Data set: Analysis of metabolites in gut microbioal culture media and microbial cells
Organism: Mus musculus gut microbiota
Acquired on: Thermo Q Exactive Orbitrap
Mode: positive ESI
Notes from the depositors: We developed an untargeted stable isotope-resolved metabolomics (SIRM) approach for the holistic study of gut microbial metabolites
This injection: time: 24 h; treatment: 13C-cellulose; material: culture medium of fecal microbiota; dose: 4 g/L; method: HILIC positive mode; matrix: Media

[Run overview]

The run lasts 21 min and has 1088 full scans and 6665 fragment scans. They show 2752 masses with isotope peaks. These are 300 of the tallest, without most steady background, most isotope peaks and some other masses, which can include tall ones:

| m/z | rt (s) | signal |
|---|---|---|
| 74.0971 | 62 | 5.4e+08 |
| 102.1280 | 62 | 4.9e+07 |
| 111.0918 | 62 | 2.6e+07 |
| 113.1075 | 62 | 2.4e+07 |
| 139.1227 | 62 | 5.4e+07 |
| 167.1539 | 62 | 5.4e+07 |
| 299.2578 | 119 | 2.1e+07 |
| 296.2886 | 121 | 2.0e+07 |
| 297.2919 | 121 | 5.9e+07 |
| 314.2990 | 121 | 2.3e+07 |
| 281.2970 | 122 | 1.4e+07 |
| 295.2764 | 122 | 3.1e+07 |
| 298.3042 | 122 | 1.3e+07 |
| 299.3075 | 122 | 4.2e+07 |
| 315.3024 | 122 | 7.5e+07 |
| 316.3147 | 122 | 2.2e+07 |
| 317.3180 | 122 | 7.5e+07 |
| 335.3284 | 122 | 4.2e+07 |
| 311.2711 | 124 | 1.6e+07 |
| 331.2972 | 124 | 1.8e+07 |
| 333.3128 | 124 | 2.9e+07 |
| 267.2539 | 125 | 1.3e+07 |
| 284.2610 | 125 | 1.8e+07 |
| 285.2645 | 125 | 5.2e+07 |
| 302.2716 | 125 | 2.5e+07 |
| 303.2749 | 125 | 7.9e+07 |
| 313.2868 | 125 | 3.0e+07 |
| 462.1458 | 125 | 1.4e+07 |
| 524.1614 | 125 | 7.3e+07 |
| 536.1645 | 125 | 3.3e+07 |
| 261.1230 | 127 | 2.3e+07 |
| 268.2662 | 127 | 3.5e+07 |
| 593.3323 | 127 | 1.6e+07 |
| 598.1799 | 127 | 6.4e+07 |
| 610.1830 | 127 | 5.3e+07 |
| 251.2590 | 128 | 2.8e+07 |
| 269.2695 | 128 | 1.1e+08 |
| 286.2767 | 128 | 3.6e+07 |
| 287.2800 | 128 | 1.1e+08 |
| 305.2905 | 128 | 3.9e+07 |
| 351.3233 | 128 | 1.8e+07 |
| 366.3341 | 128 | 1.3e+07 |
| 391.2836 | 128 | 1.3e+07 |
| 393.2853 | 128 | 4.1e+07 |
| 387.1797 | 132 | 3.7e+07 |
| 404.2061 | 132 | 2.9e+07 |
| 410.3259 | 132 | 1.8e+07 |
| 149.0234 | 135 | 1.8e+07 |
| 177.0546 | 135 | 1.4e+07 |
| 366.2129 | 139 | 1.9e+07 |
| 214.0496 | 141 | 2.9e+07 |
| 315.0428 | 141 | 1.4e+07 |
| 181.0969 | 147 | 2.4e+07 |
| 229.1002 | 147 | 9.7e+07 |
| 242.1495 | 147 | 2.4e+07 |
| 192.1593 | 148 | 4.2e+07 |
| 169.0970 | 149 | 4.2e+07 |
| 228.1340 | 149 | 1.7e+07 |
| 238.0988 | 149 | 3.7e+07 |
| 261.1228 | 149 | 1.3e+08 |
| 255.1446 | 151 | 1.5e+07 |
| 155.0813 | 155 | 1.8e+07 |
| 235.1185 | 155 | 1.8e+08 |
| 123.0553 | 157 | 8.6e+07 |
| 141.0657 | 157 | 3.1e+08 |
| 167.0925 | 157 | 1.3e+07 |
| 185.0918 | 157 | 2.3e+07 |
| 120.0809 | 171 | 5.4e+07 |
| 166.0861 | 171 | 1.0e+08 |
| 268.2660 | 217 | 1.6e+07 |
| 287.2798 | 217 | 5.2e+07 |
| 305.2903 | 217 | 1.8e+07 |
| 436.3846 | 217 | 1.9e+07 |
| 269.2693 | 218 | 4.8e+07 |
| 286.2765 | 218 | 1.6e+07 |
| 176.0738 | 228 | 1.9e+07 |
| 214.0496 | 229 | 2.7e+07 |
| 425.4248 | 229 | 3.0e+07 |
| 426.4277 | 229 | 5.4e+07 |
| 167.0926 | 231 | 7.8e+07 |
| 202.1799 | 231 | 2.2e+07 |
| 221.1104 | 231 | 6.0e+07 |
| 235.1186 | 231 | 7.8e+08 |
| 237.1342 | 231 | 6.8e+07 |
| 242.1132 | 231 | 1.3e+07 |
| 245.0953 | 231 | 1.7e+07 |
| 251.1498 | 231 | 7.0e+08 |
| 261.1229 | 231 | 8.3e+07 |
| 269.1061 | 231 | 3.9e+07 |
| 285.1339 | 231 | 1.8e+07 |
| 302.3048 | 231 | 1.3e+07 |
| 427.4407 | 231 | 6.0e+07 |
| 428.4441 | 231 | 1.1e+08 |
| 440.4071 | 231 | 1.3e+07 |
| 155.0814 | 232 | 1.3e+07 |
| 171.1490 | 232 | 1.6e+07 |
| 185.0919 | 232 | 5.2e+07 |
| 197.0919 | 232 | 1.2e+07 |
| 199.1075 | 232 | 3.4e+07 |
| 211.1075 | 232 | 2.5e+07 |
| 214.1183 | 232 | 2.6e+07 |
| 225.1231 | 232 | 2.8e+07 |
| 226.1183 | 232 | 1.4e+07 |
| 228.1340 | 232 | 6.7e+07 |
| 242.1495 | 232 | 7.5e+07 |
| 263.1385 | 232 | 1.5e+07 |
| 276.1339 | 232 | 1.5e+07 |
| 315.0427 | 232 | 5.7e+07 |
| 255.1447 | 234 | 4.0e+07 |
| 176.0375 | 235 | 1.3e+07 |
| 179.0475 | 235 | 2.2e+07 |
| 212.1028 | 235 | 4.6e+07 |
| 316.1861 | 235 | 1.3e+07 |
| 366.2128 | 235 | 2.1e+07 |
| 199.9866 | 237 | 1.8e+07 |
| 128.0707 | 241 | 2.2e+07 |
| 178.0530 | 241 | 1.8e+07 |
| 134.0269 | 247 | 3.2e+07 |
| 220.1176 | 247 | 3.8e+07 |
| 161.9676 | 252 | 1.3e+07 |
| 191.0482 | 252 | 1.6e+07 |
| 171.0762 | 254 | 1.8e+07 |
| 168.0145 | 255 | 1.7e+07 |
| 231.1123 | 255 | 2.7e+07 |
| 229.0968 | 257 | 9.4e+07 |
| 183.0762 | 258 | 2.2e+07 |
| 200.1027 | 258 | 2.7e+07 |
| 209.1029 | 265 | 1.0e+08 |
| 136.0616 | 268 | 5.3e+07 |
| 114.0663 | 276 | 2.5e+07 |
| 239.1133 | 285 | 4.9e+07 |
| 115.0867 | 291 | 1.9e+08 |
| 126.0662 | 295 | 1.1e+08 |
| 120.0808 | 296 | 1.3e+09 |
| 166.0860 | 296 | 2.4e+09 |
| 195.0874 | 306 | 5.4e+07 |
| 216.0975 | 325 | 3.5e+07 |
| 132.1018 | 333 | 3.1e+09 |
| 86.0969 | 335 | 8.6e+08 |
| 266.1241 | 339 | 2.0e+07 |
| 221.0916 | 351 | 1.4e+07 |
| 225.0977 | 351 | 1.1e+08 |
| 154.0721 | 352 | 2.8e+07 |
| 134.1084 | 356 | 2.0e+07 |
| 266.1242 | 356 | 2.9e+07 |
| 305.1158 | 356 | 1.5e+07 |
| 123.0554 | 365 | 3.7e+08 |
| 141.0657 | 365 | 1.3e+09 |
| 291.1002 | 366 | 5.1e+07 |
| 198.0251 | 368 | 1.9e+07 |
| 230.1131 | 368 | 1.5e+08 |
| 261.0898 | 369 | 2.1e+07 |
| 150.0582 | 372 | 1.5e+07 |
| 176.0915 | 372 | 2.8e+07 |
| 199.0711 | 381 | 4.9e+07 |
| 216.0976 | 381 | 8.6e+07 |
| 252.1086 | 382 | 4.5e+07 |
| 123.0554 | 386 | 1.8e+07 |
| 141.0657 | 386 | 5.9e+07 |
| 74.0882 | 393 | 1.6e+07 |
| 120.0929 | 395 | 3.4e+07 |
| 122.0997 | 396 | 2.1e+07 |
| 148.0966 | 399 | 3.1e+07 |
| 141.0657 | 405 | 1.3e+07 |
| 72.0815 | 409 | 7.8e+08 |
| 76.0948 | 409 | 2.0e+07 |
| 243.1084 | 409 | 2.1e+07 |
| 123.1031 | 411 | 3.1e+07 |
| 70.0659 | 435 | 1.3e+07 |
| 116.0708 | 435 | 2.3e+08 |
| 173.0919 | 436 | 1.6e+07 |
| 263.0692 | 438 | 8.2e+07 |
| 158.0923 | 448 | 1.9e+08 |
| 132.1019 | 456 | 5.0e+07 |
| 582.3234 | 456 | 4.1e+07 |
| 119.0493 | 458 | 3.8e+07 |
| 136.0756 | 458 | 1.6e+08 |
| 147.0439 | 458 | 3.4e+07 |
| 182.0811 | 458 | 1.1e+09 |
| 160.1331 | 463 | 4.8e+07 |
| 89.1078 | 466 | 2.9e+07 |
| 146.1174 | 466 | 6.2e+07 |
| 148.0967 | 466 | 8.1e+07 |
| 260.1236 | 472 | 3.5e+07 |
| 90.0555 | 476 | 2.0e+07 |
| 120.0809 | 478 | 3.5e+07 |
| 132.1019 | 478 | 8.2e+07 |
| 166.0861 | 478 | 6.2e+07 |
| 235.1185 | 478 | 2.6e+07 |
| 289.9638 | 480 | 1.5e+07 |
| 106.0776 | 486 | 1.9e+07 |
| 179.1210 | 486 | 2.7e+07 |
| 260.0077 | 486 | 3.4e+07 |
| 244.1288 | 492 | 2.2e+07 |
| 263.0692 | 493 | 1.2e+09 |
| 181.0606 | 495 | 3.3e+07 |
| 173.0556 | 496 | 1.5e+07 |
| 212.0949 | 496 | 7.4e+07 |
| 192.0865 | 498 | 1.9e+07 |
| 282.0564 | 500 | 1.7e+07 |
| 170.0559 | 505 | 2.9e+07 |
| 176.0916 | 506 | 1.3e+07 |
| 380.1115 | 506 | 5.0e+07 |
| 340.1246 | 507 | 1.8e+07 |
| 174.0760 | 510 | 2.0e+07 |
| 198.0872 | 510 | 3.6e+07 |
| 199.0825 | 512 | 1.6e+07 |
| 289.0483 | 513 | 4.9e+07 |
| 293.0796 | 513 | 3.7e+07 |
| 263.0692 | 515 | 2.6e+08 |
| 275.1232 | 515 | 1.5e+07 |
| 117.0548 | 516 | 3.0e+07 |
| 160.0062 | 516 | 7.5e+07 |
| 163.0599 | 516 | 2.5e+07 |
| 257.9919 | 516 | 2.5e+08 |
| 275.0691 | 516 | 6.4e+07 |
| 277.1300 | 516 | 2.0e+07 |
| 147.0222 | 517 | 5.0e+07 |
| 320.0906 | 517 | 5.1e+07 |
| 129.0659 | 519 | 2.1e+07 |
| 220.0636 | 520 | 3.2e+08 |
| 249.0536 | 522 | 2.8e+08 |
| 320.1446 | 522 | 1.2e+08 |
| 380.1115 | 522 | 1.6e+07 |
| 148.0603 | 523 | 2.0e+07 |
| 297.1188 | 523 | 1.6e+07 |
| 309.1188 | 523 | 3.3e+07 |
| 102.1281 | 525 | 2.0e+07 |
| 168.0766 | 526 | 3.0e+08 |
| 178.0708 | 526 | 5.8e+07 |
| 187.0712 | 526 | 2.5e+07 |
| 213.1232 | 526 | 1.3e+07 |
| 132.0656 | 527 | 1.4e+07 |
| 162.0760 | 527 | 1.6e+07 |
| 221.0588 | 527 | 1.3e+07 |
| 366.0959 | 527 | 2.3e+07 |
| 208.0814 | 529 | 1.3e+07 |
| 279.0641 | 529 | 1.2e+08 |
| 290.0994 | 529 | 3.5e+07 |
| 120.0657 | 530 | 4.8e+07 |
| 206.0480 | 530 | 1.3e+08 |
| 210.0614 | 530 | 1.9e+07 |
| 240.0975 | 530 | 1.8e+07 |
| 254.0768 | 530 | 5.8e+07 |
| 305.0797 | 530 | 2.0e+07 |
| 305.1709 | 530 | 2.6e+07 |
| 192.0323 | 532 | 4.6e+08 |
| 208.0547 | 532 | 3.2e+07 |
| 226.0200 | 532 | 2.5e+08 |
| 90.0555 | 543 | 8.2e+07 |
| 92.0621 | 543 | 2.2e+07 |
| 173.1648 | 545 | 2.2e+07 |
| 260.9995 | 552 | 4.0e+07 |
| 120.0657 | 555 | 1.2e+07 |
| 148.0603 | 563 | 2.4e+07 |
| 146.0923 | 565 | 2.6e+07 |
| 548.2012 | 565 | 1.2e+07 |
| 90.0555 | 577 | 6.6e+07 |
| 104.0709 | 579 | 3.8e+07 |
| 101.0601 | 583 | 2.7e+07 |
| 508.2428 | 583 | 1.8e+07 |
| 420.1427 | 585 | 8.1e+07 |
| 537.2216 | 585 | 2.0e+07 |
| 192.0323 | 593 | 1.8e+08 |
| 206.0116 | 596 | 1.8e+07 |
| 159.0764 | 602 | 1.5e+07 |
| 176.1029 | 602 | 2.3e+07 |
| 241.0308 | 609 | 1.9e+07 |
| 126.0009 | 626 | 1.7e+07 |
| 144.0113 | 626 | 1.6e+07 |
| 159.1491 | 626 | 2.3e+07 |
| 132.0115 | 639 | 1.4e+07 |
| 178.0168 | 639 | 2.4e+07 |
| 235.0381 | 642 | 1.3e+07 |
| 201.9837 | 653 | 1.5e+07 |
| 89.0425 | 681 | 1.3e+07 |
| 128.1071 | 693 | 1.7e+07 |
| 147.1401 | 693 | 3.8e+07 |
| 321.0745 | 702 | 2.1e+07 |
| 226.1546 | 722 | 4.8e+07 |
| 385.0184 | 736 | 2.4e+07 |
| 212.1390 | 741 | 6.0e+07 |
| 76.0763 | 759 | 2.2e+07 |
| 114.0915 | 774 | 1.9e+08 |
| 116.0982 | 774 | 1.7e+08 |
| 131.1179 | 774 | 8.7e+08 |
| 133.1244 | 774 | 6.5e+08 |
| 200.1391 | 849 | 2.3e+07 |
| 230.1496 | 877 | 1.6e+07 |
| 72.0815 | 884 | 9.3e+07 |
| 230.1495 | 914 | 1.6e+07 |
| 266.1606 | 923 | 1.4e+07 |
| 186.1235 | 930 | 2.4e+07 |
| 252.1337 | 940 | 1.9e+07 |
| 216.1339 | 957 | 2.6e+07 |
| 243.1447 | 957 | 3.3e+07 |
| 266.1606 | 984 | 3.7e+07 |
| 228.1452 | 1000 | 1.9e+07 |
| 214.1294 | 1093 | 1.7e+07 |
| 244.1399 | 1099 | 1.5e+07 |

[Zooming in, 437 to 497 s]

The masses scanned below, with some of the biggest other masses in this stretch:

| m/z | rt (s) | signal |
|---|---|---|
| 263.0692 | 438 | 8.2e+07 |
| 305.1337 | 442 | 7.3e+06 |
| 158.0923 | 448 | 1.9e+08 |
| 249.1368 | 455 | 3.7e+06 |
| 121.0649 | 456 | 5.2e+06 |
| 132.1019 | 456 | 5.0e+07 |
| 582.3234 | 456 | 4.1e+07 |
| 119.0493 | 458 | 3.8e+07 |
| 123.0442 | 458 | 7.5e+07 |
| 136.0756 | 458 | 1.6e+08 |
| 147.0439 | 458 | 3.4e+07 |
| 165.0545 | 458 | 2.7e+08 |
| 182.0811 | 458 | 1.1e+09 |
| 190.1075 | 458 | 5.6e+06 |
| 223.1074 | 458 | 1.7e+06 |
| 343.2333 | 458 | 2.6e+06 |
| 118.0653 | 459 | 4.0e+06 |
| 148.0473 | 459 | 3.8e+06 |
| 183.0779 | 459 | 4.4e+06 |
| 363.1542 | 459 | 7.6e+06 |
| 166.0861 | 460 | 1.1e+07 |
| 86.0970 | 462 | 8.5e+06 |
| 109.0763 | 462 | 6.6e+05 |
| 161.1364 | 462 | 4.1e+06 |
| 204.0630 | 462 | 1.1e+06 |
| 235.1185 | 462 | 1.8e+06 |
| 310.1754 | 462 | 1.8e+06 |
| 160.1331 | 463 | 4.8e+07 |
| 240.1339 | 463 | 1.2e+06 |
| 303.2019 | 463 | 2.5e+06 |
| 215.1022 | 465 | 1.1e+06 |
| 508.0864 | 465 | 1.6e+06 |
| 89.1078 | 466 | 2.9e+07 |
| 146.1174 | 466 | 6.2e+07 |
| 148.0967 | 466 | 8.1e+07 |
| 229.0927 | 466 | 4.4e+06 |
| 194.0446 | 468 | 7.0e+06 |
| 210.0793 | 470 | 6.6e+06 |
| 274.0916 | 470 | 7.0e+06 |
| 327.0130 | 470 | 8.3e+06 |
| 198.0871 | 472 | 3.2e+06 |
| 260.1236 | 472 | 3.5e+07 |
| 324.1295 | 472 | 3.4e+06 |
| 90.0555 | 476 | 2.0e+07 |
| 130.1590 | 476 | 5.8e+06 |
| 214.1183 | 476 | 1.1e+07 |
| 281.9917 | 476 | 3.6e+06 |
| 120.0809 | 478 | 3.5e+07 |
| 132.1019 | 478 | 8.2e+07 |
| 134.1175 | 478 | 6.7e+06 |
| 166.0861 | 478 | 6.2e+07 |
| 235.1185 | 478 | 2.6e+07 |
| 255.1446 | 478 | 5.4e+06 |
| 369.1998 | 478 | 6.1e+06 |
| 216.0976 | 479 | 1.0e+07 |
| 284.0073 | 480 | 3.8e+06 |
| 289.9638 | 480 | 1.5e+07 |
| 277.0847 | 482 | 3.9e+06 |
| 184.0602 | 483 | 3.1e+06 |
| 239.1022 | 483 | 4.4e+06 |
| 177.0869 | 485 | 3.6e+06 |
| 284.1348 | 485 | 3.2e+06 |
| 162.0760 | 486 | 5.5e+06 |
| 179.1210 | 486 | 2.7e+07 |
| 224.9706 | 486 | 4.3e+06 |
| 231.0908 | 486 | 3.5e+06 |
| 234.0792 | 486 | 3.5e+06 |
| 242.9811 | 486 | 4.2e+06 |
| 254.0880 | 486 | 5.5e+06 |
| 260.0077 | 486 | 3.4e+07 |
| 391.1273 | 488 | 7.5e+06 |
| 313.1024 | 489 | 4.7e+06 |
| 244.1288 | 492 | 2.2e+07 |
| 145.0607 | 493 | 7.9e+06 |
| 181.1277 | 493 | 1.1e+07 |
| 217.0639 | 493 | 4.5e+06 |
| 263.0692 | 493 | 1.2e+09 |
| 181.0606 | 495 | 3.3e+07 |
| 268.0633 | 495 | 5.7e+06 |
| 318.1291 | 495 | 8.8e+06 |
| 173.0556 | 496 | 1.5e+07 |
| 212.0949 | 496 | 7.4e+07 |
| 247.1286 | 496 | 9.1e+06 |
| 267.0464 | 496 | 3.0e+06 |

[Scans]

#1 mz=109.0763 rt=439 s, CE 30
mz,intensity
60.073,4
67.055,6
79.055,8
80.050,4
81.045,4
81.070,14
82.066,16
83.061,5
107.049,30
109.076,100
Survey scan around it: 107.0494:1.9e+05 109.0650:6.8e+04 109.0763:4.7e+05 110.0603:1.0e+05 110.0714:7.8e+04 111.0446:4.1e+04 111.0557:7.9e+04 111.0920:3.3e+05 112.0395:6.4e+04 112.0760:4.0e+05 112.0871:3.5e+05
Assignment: Likely formula C6H8N2 ([M+H]+, ion C6H9N2+).

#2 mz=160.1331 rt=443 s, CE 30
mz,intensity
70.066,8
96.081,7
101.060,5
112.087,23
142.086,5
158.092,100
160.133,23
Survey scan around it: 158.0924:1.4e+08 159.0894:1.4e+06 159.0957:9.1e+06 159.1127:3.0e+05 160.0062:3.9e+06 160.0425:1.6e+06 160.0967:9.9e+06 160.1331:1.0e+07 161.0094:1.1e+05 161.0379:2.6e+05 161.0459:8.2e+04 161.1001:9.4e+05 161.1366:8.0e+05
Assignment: Ion formula C8H18NO2+; adduct and structure open. Much of the strong signal is not assigned to this ion. The spectrum may be mixed.

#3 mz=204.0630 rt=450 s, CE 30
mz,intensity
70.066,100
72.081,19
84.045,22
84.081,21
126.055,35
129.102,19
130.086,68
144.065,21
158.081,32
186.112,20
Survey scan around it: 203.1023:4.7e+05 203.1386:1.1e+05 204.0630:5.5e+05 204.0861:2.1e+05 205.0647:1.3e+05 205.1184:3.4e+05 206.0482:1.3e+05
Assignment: Ion formula C9H11NNaO3+; adduct and structure open. This ion alone may not settle the call. Estimated probability 0.93.
Assigned peaks:
  m/z 144.065 C6H10NO3+ (C3HNa lost)
  m/z 126.055 C6H8NO2+ (C3H3NaO lost)
  m/z 84.081 C5H10N+ (C4HNaO3 lost)
  m/z 84.045 C4H6NO+ (C5H5NaO2 lost)
  m/z 70.066 C4H8N+ (C5H3NaO3 lost)

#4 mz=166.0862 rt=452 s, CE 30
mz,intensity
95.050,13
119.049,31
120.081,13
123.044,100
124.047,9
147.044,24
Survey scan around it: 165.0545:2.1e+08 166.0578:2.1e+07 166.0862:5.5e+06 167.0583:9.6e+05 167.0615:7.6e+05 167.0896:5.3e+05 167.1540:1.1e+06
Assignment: Best ion formula, uncertain: C9H12NO2+. This spectrum alone may not be enough to confirm it. Estimated probability 0.70. The spectrum may be mixed.
Ranked candidates for C9H11NO2 [M+H]+:
  41% Phenylalanine, NC(Cc1ccccc1)C(=O)O
  59% something else
Assigned peaks:
  m/z 123.044 C7H7O2+ (C2H5N lost)
  m/z 120.081 C8H10N+ (CH2O2 lost)
  m/z 119.049 C8H7O+ (CH5NO lost)
  m/z 95.050 C6H7O+ (C3H5NO lost)

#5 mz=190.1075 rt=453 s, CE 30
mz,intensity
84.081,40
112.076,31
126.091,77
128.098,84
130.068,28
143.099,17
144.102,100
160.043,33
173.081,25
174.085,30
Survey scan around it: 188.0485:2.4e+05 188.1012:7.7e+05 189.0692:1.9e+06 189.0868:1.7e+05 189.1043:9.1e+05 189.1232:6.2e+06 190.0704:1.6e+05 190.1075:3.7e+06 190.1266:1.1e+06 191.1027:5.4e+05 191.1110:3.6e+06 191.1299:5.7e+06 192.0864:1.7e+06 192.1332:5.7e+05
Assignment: Losses from the precursor: NH3 to 173.081, CH2O2 to 144.102, CH2O2 + H2O to 126.091. By mass alone: 144.102 C7H14NO2+, 126.091 C7H12NO+, 112.076 C6H10NO+, 84.081 C5H10N+. Often a marker: 84.081 (lysine or pipecolate immonium); isomers are possible. No formula scored well. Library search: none.

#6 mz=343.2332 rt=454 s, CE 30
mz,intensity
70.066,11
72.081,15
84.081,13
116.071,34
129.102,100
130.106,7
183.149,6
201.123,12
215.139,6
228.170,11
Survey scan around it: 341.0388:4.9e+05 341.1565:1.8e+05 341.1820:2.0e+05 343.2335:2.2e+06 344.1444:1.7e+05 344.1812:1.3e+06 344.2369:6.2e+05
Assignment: [M+H]+ of C16H30N4O4; a weak lead is Lys-Val-Pro, CC(C)C(NC(=O)C(N)CCCCN)C(=O)N1CCCC1C(=O)O or something close to it. Estimated probability 0.67.
Assigned peaks:
  m/z 228.170 C11H22N3O2+ (C5H9NO2 lost)
  m/z 215.139 C10H19N2O3+ (C6H12N2O lost)
  m/z 201.123 C9H17N2O3+ (C7H14N2O lost)
  m/z 183.149 C10H19N2O+ (C6H12N2O3 lost)
  m/z 129.102 C6H13N2O+
  m/z 116.071 C5H10NO2+
  m/z 84.081 C5H10N+
  m/z 72.081 C4H10N+
  m/z 70.066 C4H8N+

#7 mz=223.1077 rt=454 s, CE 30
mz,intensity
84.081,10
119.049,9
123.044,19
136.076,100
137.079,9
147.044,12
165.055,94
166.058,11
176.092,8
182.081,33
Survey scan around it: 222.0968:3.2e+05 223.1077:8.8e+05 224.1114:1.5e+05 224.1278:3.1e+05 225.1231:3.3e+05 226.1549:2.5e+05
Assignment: Ion formula C11H15N2O3+; adduct and structure open. Estimated probability 1.00.
Assigned peaks:
  m/z 182.081 C9H12NO3+ (C2H3N lost)
  m/z 165.055 C9H9O3+ (C2H6N2 lost)
  m/z 147.044 C9H7O2+ (C2H8N2O lost)
  m/z 136.076 C8H10NO+ (C3H5NO2 lost)
  m/z 123.044 C7H7O2+ (C4H8N2O lost)
  m/z 119.049 C8H7O+ (C3H8N2O2 lost)
  m/z 84.081 C5H10N+ (C6H5NO3 lost)

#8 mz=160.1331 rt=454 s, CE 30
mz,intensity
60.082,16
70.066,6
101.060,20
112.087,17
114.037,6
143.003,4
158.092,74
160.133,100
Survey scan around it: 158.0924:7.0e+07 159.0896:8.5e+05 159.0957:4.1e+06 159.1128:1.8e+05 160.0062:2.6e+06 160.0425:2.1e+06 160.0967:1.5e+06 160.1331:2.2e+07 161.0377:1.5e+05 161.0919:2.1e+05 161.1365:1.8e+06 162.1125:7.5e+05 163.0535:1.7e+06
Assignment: Ion formula C8H18NO2+; adduct and structure open.

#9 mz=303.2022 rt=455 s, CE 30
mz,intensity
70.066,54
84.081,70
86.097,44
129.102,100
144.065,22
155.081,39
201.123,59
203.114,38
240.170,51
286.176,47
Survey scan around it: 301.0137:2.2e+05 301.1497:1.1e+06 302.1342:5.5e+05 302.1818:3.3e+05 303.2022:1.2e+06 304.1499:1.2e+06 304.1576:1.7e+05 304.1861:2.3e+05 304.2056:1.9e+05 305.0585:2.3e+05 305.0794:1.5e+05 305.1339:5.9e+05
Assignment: Ion formula C13H27N4O4+; adduct and structure open. Estimated probability 0.97.
Assigned peaks:
  m/z 286.176 C13H24N3O4+ (NH3 lost)
  m/z 240.170 C12H22N3O2+ (CH5NO2 lost)
  m/z 203.114 C7H15N4O3+ (C6H12O lost)
  m/z 201.123 C9H17N2O3+ (C4H10N2O lost)
  m/z 155.081 C7H11N2O2+ (C6H16N2O2 lost)
  m/z 144.065 C6H10NO3+ (C7H17N3O lost)
  m/z 129.102 C6H13N2O+ (C7H14N2O3 lost)
  m/z 86.097 C5H12N+
  m/z 84.081 C5H10N+
  m/z 70.066 C4H8N+

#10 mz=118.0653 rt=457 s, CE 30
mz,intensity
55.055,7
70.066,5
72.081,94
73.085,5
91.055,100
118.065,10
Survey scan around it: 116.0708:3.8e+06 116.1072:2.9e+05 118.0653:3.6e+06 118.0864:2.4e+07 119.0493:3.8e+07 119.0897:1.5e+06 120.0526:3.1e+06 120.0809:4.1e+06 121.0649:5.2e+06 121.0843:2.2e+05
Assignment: Ion formula C8H8N+; adduct and structure open. Estimated probability 0.92.
Assigned peaks:
  m/z 118.065 C8H8N+ precursor
  m/z 91.055 C7H7+ (HCN lost)

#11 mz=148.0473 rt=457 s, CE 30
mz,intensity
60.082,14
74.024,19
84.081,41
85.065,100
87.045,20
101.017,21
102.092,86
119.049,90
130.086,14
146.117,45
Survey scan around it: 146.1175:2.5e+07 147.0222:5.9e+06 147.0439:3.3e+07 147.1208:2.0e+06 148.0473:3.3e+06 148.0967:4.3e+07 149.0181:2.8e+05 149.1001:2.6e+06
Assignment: By mass alone: 74.024 C2H4NO2+. No formula scored well. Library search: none. The spectrum may be mixed.

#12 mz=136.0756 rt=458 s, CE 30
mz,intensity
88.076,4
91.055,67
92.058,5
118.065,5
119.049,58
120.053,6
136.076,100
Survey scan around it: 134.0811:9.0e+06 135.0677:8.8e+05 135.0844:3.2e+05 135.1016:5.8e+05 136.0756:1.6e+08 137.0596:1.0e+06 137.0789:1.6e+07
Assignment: Ion formula C8H10NO+; adduct and structure open. May be an in-source fragment. Estimated probability 1.00.
Assigned peaks:
  m/z 136.076 C8H10NO+ precursor
  m/z 119.049 C8H7O+ (NH3 lost)
  m/z 118.065 C8H8N+ (H2O lost)
  m/z 91.055 C7H7+ (CH3NO lost)

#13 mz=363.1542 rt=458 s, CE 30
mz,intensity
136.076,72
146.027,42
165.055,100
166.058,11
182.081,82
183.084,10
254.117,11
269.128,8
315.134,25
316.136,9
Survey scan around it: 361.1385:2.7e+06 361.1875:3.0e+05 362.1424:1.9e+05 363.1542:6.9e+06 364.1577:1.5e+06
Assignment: Appears at about the same time as scan 3, and together they fit one molecule, C9H11NO3, as [M+Na]+ there and [2M+H]+ here. [2M+H]+ of C9H11NO3, probably Tyrosine, NC(Cc1ccc(O)cc1)C(=O)O. Estimated probability 0.86. Likely class: Carboxylic acids and derivatives. This ion alone may not settle the call.
Assigned peaks:
  m/z 315.134 C17H19N2O4+ (CH4O2 lost)
  m/z 269.128 C16H17N2O2+ (C2H6O4 lost)
  m/z 254.117 C16H16NO2+ (C2H7NO4 lost)
  m/z 182.081 C9H12NO3+ (C9H11NO3 lost)
  m/z 165.055 C9H9O3+ (C9H14N2O3 lost)
  m/z 136.076 C8H10NO+ tyrosine immonium

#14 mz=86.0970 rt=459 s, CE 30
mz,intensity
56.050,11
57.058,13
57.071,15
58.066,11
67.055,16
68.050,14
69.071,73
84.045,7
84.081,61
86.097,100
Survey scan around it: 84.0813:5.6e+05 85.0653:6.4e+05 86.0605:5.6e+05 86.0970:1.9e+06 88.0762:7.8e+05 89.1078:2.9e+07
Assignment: Likely formula C5H11N ([M+H]+, ion C5H12N+). Estimated probability 0.75.
Ranked candidates for C5H11N [M+H]+:
  19% Piperidine, C1CCNCC1
  6% Cyclopentylamine, NC1CCCC1
  75% something else
Assigned peaks:
  m/z 86.097 C5H12N+ precursor
  m/z 69.071 C5H9+ (NH3 lost)
  m/z 58.066 C3H8N+ (C2H4 lost)
  m/z 57.071 C4H9+ (CH3N lost)
  m/z 56.050 C3H6N+ (C2H6 lost)

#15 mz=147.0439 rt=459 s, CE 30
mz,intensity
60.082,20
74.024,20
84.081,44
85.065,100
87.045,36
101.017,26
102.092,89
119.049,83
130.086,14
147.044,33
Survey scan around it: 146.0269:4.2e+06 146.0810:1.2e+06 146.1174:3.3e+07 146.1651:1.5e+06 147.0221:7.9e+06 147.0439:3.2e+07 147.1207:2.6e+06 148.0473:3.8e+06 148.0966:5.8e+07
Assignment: Losses from the precursor: CO to 119.049. By mass alone: 85.065 C5H9O+, 84.081 C5H10N+. Often a marker: 84.081 (lysine or pipecolate immonium); isomers are possible. No formula scored well. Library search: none.

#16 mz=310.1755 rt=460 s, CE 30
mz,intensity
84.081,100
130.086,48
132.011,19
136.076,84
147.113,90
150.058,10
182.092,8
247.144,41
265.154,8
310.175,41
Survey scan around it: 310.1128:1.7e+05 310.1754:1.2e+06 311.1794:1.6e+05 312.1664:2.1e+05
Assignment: Likely formula C15H23N3O4 ([M+H]+, ion C15H24N3O4+). Estimated probability 0.96. Likely class: Carboxylic acids and derivatives.
Ranked candidates for C15H23N3O4 [M+H]+:
  8% tyrosyllysine, NCCCCC(NC(=O)C(N)Cc1ccc(O)cc1)C(=O)O
  5% NC(CCCCNC(=O)C(N)Cc1ccc(O)cc1)C(=O)O (in silico)
  87% something else
Assigned peaks:
  m/z 310.175 C15H24N3O4+ precursor
  m/z 265.154 C14H21N2O3+ (CH3NO lost)
  m/z 247.144 C14H19N2O2+ (CH5NO2 lost)
  m/z 182.092 C8H12N3O2+ (C7H12O2 lost)
  m/z 147.113 C6H15N2O2+ (C9H9NO2 lost)
  m/z 136.076 C8H10NO+ (C7H14N2O3 lost)
  m/z 130.086 C6H12NO2+ (C9H12N2O2 lost)
  m/z 84.081 C5H10N+

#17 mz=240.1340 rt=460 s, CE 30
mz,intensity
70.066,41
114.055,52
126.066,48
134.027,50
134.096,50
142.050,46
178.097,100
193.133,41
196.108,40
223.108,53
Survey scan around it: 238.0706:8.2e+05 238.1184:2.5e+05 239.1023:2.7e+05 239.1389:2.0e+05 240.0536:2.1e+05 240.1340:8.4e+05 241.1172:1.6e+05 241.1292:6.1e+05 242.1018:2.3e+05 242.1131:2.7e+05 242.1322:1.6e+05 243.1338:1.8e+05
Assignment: Best ion formula, uncertain: C11H18N3O3+. Estimated probability 0.77.
Assigned peaks:
  m/z 223.108 C11H15N2O3+ (NH3 lost)
  m/z 196.108 C9H14N3O2+ (C2H4O lost)
  m/z 178.097 C9H12N3O+ (C2H6O2 lost)
  m/z 142.050 C6H8NO3+ (C5H10N2 lost)
  m/z 134.096 C9H12N+ (C2H6N2O3 lost)
  m/z 126.066 C5H8N3O+ (C6H10O2 lost)
  m/z 114.055 C5H8NO2+ (C6H10N2O lost)
  m/z 70.066 C4H8N+ (C7H10N2O3 lost)

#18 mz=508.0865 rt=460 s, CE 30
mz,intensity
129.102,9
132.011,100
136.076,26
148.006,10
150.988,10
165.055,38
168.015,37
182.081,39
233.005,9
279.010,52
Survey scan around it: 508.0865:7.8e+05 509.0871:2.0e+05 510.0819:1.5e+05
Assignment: By mass alone: 136.076 C8H10NO+, 129.102 C6H13N2O+. Often a marker: 136.076 (tyrosine immonium); isomers are possible. No formula scored well. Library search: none.

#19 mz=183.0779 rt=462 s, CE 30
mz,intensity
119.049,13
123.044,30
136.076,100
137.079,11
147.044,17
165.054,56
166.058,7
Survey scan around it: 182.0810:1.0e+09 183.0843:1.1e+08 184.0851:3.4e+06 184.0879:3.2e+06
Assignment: By mass alone: 136.076 C8H10NO+, 123.044 C7H7O2+. Often a marker: 136.076 (tyrosine immonium); isomers are possible. No formula scored well. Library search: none. The spectrum may be mixed.

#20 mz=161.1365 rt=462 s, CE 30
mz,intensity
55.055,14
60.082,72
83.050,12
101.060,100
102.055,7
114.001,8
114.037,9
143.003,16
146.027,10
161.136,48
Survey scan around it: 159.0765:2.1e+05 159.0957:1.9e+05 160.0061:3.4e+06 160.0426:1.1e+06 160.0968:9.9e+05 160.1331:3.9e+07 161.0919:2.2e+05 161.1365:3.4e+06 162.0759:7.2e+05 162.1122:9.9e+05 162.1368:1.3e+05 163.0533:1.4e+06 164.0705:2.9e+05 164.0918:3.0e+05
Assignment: Ion formula C8H18NO2+; adduct and structure open. The selected precursor is its M+1 isotope peak. Estimated probability 0.98.

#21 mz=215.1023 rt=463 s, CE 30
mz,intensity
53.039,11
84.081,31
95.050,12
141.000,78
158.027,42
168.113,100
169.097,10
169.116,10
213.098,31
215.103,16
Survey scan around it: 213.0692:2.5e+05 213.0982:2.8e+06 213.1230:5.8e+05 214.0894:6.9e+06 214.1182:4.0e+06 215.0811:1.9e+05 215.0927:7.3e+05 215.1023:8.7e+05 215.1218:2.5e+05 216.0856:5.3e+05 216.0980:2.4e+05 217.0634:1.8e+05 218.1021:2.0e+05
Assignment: By mass alone: 95.050 C6H7O+, 84.081 C5H10N+. Often a marker: 84.081 (lysine or pipecolate immonium); isomers are possible. No formula scored well. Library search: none. The spectrum may be mixed.

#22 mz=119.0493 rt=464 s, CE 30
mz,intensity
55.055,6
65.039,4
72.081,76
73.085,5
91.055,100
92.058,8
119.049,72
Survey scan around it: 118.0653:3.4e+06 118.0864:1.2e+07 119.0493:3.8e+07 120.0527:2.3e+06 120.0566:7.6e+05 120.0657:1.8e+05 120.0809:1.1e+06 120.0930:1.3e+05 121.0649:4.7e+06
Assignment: Appears at about the same time as scan 12, and the two masses fit one molecule, C8H9NO, as [M+H]+ there and [M+H-NH3]+ here. So this ion is probably C8H7O+.
Assigned peaks:
  m/z 119.049 C8H7O+ precursor
  m/z 91.055 C7H7+ (CO lost)
  m/z 65.039 C5H5+ (C3H2O lost)

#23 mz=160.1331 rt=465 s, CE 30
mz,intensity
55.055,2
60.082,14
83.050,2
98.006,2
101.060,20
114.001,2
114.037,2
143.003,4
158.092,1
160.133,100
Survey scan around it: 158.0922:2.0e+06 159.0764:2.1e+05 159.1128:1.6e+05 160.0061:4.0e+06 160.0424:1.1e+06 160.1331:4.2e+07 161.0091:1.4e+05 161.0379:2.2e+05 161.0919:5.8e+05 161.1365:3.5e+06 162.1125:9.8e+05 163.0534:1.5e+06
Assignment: Ion formula C8H18NO2+; adduct and structure open. Estimated probability 1.00.
Assigned peaks:
  m/z 160.133 C8H18NO2+ precursor
  m/z 101.060 C5H9O2+ (C3H9N lost)
  m/z 83.050 C5H7O+
  m/z 60.082 C3H10N+ (C5H8O2 lost)
  m/z 55.055 C4H7+ (C4H11NO2 lost)

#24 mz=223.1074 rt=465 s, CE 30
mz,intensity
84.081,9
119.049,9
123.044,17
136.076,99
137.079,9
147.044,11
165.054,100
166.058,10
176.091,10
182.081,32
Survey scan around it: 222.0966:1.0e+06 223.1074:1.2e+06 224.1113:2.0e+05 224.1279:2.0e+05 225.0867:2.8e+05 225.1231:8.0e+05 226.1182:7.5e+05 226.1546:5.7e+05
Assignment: Comes out with scan 17, which has this ion among its fragments, so it may be a piece formed before the scan. From this scan alone: Ion formula C11H15N2O3+; adduct and structure open. Estimated probability 1.00.
Assigned peaks:
  m/z 182.081 C9H12NO3+ (C2H3N lost)
  m/z 165.054 C9H9O3+ (C2H6N2 lost)
  m/z 147.044 C9H7O2+ (C2H8N2O lost)
  m/z 136.076 C8H10NO+ (C3H5NO2 lost)
  m/z 123.044 C7H7O2+ (C4H8N2O lost)
  m/z 119.049 C8H7O+ (C3H8N2O2 lost)
  m/z 84.081 C5H10N+ (C6H5NO3 lost)

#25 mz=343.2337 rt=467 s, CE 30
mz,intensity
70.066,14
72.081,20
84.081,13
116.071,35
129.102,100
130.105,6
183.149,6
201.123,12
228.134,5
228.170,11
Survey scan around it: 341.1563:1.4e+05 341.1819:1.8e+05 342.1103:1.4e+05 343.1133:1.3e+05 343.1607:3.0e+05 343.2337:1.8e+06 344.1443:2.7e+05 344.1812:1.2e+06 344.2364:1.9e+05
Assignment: [M+H]+ of C16H30N4O4; a weak lead is Lys-Val-Pro, CC(C)C(NC(=O)C(N)CCCCN)C(=O)N1CCCC1C(=O)O or something close to it. Estimated probability 0.66.
Assigned peaks:
  m/z 228.170 C11H22N3O2+ (C5H9NO2 lost)
  m/z 228.134 C10H18N3O3+ (C6H13NO lost)
  m/z 201.123 C9H17N2O3+ (C7H14N2O lost)
  m/z 183.149 C10H19N2O+ (C6H12N2O3 lost)
  m/z 129.102 C6H13N2O+
  m/z 116.071 C5H10NO2+
  m/z 84.081 C5H10N+
  m/z 72.081 C4H10N+
  m/z 70.066 C4H8N+

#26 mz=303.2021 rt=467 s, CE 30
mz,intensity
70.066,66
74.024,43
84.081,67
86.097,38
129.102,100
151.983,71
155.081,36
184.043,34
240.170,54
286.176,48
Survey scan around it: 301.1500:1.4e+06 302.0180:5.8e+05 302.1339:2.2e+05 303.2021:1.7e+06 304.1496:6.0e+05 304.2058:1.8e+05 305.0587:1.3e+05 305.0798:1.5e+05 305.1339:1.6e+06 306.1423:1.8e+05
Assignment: Ion formula C13H27N4O4+; adduct and structure open. Estimated probability 0.97.
Assigned peaks:
  m/z 286.176 C13H24N3O4+ (NH3 lost)
  m/z 240.170 C12H22N3O2+ (CH5NO2 lost)
  m/z 155.081 C7H11N2O2+ (C6H16N2O2 lost)
  m/z 129.102 C6H13N2O+ (C7H14N2O3 lost)
  m/z 86.097 C5H12N+
  m/z 84.081 C5H10N+
  m/z 74.024 C2H4NO2+
  m/z 70.066 C4H8N+

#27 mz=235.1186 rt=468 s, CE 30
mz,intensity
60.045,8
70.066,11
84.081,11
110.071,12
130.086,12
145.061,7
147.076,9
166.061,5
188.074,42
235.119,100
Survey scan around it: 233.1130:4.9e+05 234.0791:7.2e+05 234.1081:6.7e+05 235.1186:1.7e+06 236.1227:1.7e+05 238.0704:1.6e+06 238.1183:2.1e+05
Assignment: Ion formula C11H15N4O2+; adduct and structure open. This scan alone may not settle the call. Estimated probability 0.94.
Assigned peaks:
  m/z 166.061 C7H8N3O2+ (C4H7N lost)
  m/z 130.086 C6H12NO2+ (C5H3N3 lost)
  m/z 110.071 C5H8N3+ (C6H7NO2 lost)
  m/z 84.081 C5H10N+ (C6H5N3O2 lost)
  m/z 70.066 C4H8N+ (C7H7N3O2 lost)
  m/z 60.045 C2H6NO+ (C9H9N3O lost)

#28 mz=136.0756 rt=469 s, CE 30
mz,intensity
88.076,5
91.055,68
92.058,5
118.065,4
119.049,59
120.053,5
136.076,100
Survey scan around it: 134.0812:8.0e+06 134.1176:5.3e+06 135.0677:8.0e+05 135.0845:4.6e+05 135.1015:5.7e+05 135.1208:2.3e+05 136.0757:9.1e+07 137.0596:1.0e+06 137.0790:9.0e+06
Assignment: Ion formula C8H10NO+; adduct and structure open. May be an in-source fragment. Estimated probability 1.00.
Assigned peaks:
  m/z 136.076 C8H10NO+ precursor
  m/z 119.049 C8H7O+ (NH3 lost)
  m/z 118.065 C8H8N+ (H2O lost)
  m/z 91.055 C7H7+ (CH3NO lost)

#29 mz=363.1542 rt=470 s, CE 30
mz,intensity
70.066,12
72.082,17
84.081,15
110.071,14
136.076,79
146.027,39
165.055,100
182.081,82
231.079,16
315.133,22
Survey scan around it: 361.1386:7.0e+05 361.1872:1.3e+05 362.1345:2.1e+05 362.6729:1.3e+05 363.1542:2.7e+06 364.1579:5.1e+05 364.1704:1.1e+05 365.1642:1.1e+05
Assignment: This mass peaks at the same time as that of scan 3, and together they fit one molecule, C9H11NO3, as [M+Na]+ there and [2M+H]+ here. [2M+H]+ of C9H11NO3, probably Tyrosine, NC(Cc1ccc(O)cc1)C(=O)O. This ion alone may not settle the call. Estimated probability 0.86.
Assigned peaks:
  m/z 315.133 C17H19N2O4+ (CH4O2 lost)
  m/z 182.081 C9H12NO3+ (C9H11NO3 lost)
  m/z 165.055 C9H9O3+ (C9H14N2O3 lost)
  m/z 136.076 C8H10NO+ tyrosine immonium
  m/z 84.081 C5H10N+
  m/z 72.082 C4H10N+
  m/z 70.066 C4H8N+

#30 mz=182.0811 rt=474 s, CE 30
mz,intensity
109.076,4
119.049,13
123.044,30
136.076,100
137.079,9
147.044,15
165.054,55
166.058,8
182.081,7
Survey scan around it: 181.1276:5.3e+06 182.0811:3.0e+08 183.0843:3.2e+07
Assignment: This mass peaks at the same time as that of scan 13, and the two masses fit one molecule, C9H11NO3, as [2M+H]+ there and [M+H]+ here. [M+H]+ of Tyrosine (C9H11NO3); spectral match. NC(Cc1ccc(O)cc1)C(=O)O.
Assigned peaks:
  m/z 182.081 C9H12NO3+ precursor
  m/z 165.054 C9H9O3+ (NH3 lost)
  m/z 147.044 C9H7O2+ (H2O + NH3 lost)
  m/z 136.076 C8H10NO+ (CH2O2 lost)
  m/z 123.044 C7H7O2+ (C2H5NO lost)
  m/z 119.049 C8H7O+ (CH5NO2 lost)

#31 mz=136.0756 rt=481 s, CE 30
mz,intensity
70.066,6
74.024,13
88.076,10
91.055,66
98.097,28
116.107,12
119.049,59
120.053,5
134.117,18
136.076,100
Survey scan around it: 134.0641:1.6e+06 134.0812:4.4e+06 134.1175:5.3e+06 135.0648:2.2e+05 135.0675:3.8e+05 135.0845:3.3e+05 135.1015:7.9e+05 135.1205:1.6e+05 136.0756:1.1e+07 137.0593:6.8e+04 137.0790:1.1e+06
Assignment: Ion formula C8H10NO+; adduct and structure open. Estimated probability 0.99.
Assigned peaks:
  m/z 136.076 C8H10NO+ precursor
  m/z 119.049 C8H7O+ (NH3 lost)
  m/z 91.055 C7H7+ (CH3NO lost)
  m/z 70.066 C4H8N+ (C4H2O lost)

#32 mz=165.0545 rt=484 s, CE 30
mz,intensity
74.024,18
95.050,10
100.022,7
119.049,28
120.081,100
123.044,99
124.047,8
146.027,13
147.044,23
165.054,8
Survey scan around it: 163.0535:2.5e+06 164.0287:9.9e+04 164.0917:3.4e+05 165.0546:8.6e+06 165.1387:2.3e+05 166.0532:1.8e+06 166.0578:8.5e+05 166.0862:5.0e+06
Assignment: This mass peaks at the same time as that of scan 13, and the two masses fit one molecule, C9H11NO3, as [2M+H]+ there and [M+H-NH3]+ here. Going by this scan only: Losses from the precursor: H2O to 147.044, C2H2O to 123.044, CH2O2 to 119.049. By mass alone: 123.044 C7H7O2+, 95.050 C6H7O+. No formula scored well. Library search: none.

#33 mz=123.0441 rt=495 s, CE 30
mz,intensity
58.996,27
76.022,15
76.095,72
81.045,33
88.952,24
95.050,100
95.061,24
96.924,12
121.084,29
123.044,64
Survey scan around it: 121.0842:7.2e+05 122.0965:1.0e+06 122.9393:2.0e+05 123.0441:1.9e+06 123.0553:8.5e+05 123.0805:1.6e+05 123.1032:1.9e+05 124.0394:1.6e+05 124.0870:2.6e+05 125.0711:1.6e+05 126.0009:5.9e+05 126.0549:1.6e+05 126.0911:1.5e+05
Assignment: Best ion formula, uncertain: C7H7O2+. May be an in-source fragment.

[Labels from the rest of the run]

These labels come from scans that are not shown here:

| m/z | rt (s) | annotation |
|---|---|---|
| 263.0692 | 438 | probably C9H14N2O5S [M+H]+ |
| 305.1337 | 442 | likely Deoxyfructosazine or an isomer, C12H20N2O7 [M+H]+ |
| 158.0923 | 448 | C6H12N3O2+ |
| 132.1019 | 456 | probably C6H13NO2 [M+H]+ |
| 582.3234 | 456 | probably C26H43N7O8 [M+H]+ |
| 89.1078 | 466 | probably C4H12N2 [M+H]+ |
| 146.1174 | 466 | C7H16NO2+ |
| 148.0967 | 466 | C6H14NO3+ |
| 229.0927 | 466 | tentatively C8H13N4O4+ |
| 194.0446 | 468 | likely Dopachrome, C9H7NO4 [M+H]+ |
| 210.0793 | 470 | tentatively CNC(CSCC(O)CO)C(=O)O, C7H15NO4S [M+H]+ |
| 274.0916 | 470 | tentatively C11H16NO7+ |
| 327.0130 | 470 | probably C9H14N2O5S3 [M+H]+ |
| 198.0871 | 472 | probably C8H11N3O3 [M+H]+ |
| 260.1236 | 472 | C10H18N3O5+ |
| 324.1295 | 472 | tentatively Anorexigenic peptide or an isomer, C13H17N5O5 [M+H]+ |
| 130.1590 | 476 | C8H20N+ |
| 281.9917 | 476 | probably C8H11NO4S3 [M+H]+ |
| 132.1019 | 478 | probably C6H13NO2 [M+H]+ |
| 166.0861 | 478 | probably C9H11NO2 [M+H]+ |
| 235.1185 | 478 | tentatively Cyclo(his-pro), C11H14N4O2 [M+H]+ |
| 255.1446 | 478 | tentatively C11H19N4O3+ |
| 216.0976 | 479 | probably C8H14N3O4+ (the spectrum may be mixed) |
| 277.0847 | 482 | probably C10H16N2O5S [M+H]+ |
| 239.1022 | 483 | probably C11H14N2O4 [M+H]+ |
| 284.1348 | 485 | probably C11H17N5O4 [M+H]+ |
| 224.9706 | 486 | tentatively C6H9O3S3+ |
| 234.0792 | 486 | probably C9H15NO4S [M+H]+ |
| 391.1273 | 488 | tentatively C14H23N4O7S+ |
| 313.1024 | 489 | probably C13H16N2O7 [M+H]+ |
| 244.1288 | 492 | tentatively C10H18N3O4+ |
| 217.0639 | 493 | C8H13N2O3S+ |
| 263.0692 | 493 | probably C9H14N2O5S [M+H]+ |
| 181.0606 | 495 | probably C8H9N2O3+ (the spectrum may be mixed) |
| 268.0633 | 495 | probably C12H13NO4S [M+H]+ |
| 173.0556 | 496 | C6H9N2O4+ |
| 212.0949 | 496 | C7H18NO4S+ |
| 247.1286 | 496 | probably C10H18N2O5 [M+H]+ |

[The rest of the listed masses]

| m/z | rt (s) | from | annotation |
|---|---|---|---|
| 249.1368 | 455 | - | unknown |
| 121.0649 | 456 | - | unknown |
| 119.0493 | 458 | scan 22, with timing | C8H7O+, probably an in-source fragment of the molecule that gives 182.0811 (putatively Tyrosine) |
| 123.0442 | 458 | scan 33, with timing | C7H7O2+, probably an in-source fragment of the molecule that gives 182.0811 (putatively Tyrosine) |
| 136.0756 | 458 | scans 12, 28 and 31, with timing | C8H10NO+, probably an in-source fragment of the molecule that gives 182.0811 (putatively Tyrosine) |
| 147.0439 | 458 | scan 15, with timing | probably an in-source fragment of the molecule that gives 182.0811 (putatively Tyrosine) |
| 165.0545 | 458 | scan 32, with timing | probably [M+H-NH3]+ of the molecule that gives 182.0811 (putatively Tyrosine) |
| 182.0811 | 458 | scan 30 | putatively Tyrosine, C9H11NO3 [M+H]+ |
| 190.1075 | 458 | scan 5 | unknown |
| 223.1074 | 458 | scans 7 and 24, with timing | C11H15N2O3+, probably an in-source fragment of the molecule that gives 240.1339 (tentatively C11H18N3O3+) |
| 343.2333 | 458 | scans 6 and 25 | tentatively Lys-Val-Pro or an isomer, C16H30N4O4 [M+H]+ |
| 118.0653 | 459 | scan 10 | C8H8N+ |
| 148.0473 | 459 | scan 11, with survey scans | probably an isotope peak of 147.0439 |
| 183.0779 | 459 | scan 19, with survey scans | probably an isotope peak of 182.0811 |
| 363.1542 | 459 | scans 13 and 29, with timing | probably [2M+H]+ of the molecule that gives 182.0811 (putatively Tyrosine) |
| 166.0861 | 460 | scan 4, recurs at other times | tentatively C9H12NO2+ (the spectrum may be mixed) (perhaps background, or a peak's tail) |
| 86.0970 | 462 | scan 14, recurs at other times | probably C5H11N [M+H]+ (perhaps background, or a peak's tail) |
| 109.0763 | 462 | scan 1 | probably C6H8N2 [M+H]+ |
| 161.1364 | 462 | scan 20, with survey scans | probably an isotope peak of 160.1331 |
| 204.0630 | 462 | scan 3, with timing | probably [M+Na]+ of the molecule that gives 182.0811 (putatively Tyrosine) |
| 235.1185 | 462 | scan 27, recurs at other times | probably C11H15N4O2+ (perhaps background, or a peak's tail) |
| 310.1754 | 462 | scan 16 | probably C15H23N3O4 [M+H]+ |
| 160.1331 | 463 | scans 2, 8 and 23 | probably C8H18NO2+ (the spectrum may be mixed) |
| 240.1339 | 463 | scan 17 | tentatively C11H18N3O3+ |
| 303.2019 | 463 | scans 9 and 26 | C13H27N4O4+ |
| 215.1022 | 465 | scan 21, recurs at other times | unknown (perhaps background, or a peak's tail) |
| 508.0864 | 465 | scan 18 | unknown |
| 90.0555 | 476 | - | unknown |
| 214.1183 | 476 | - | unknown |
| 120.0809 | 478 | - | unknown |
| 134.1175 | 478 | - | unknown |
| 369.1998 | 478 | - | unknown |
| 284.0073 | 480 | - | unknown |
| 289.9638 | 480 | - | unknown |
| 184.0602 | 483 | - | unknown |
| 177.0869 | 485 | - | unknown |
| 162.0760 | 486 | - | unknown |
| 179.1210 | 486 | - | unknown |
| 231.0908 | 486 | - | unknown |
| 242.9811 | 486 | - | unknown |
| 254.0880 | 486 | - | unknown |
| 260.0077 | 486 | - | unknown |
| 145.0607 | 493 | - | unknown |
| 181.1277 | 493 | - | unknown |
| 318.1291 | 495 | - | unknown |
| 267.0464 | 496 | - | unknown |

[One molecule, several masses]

- At 458 s, 8 masses probably come from one molecule, putatively Tyrosine (C9H11NO3): 182.0811 [M+H]+, 204.0630 [M+Na]+, 363.1542 [2M+H]+, 165.0545 [M+H-NH3]+, 119.0493 fragment, 123.0442 fragment, 136.0756 fragment and 147.0439 fragment.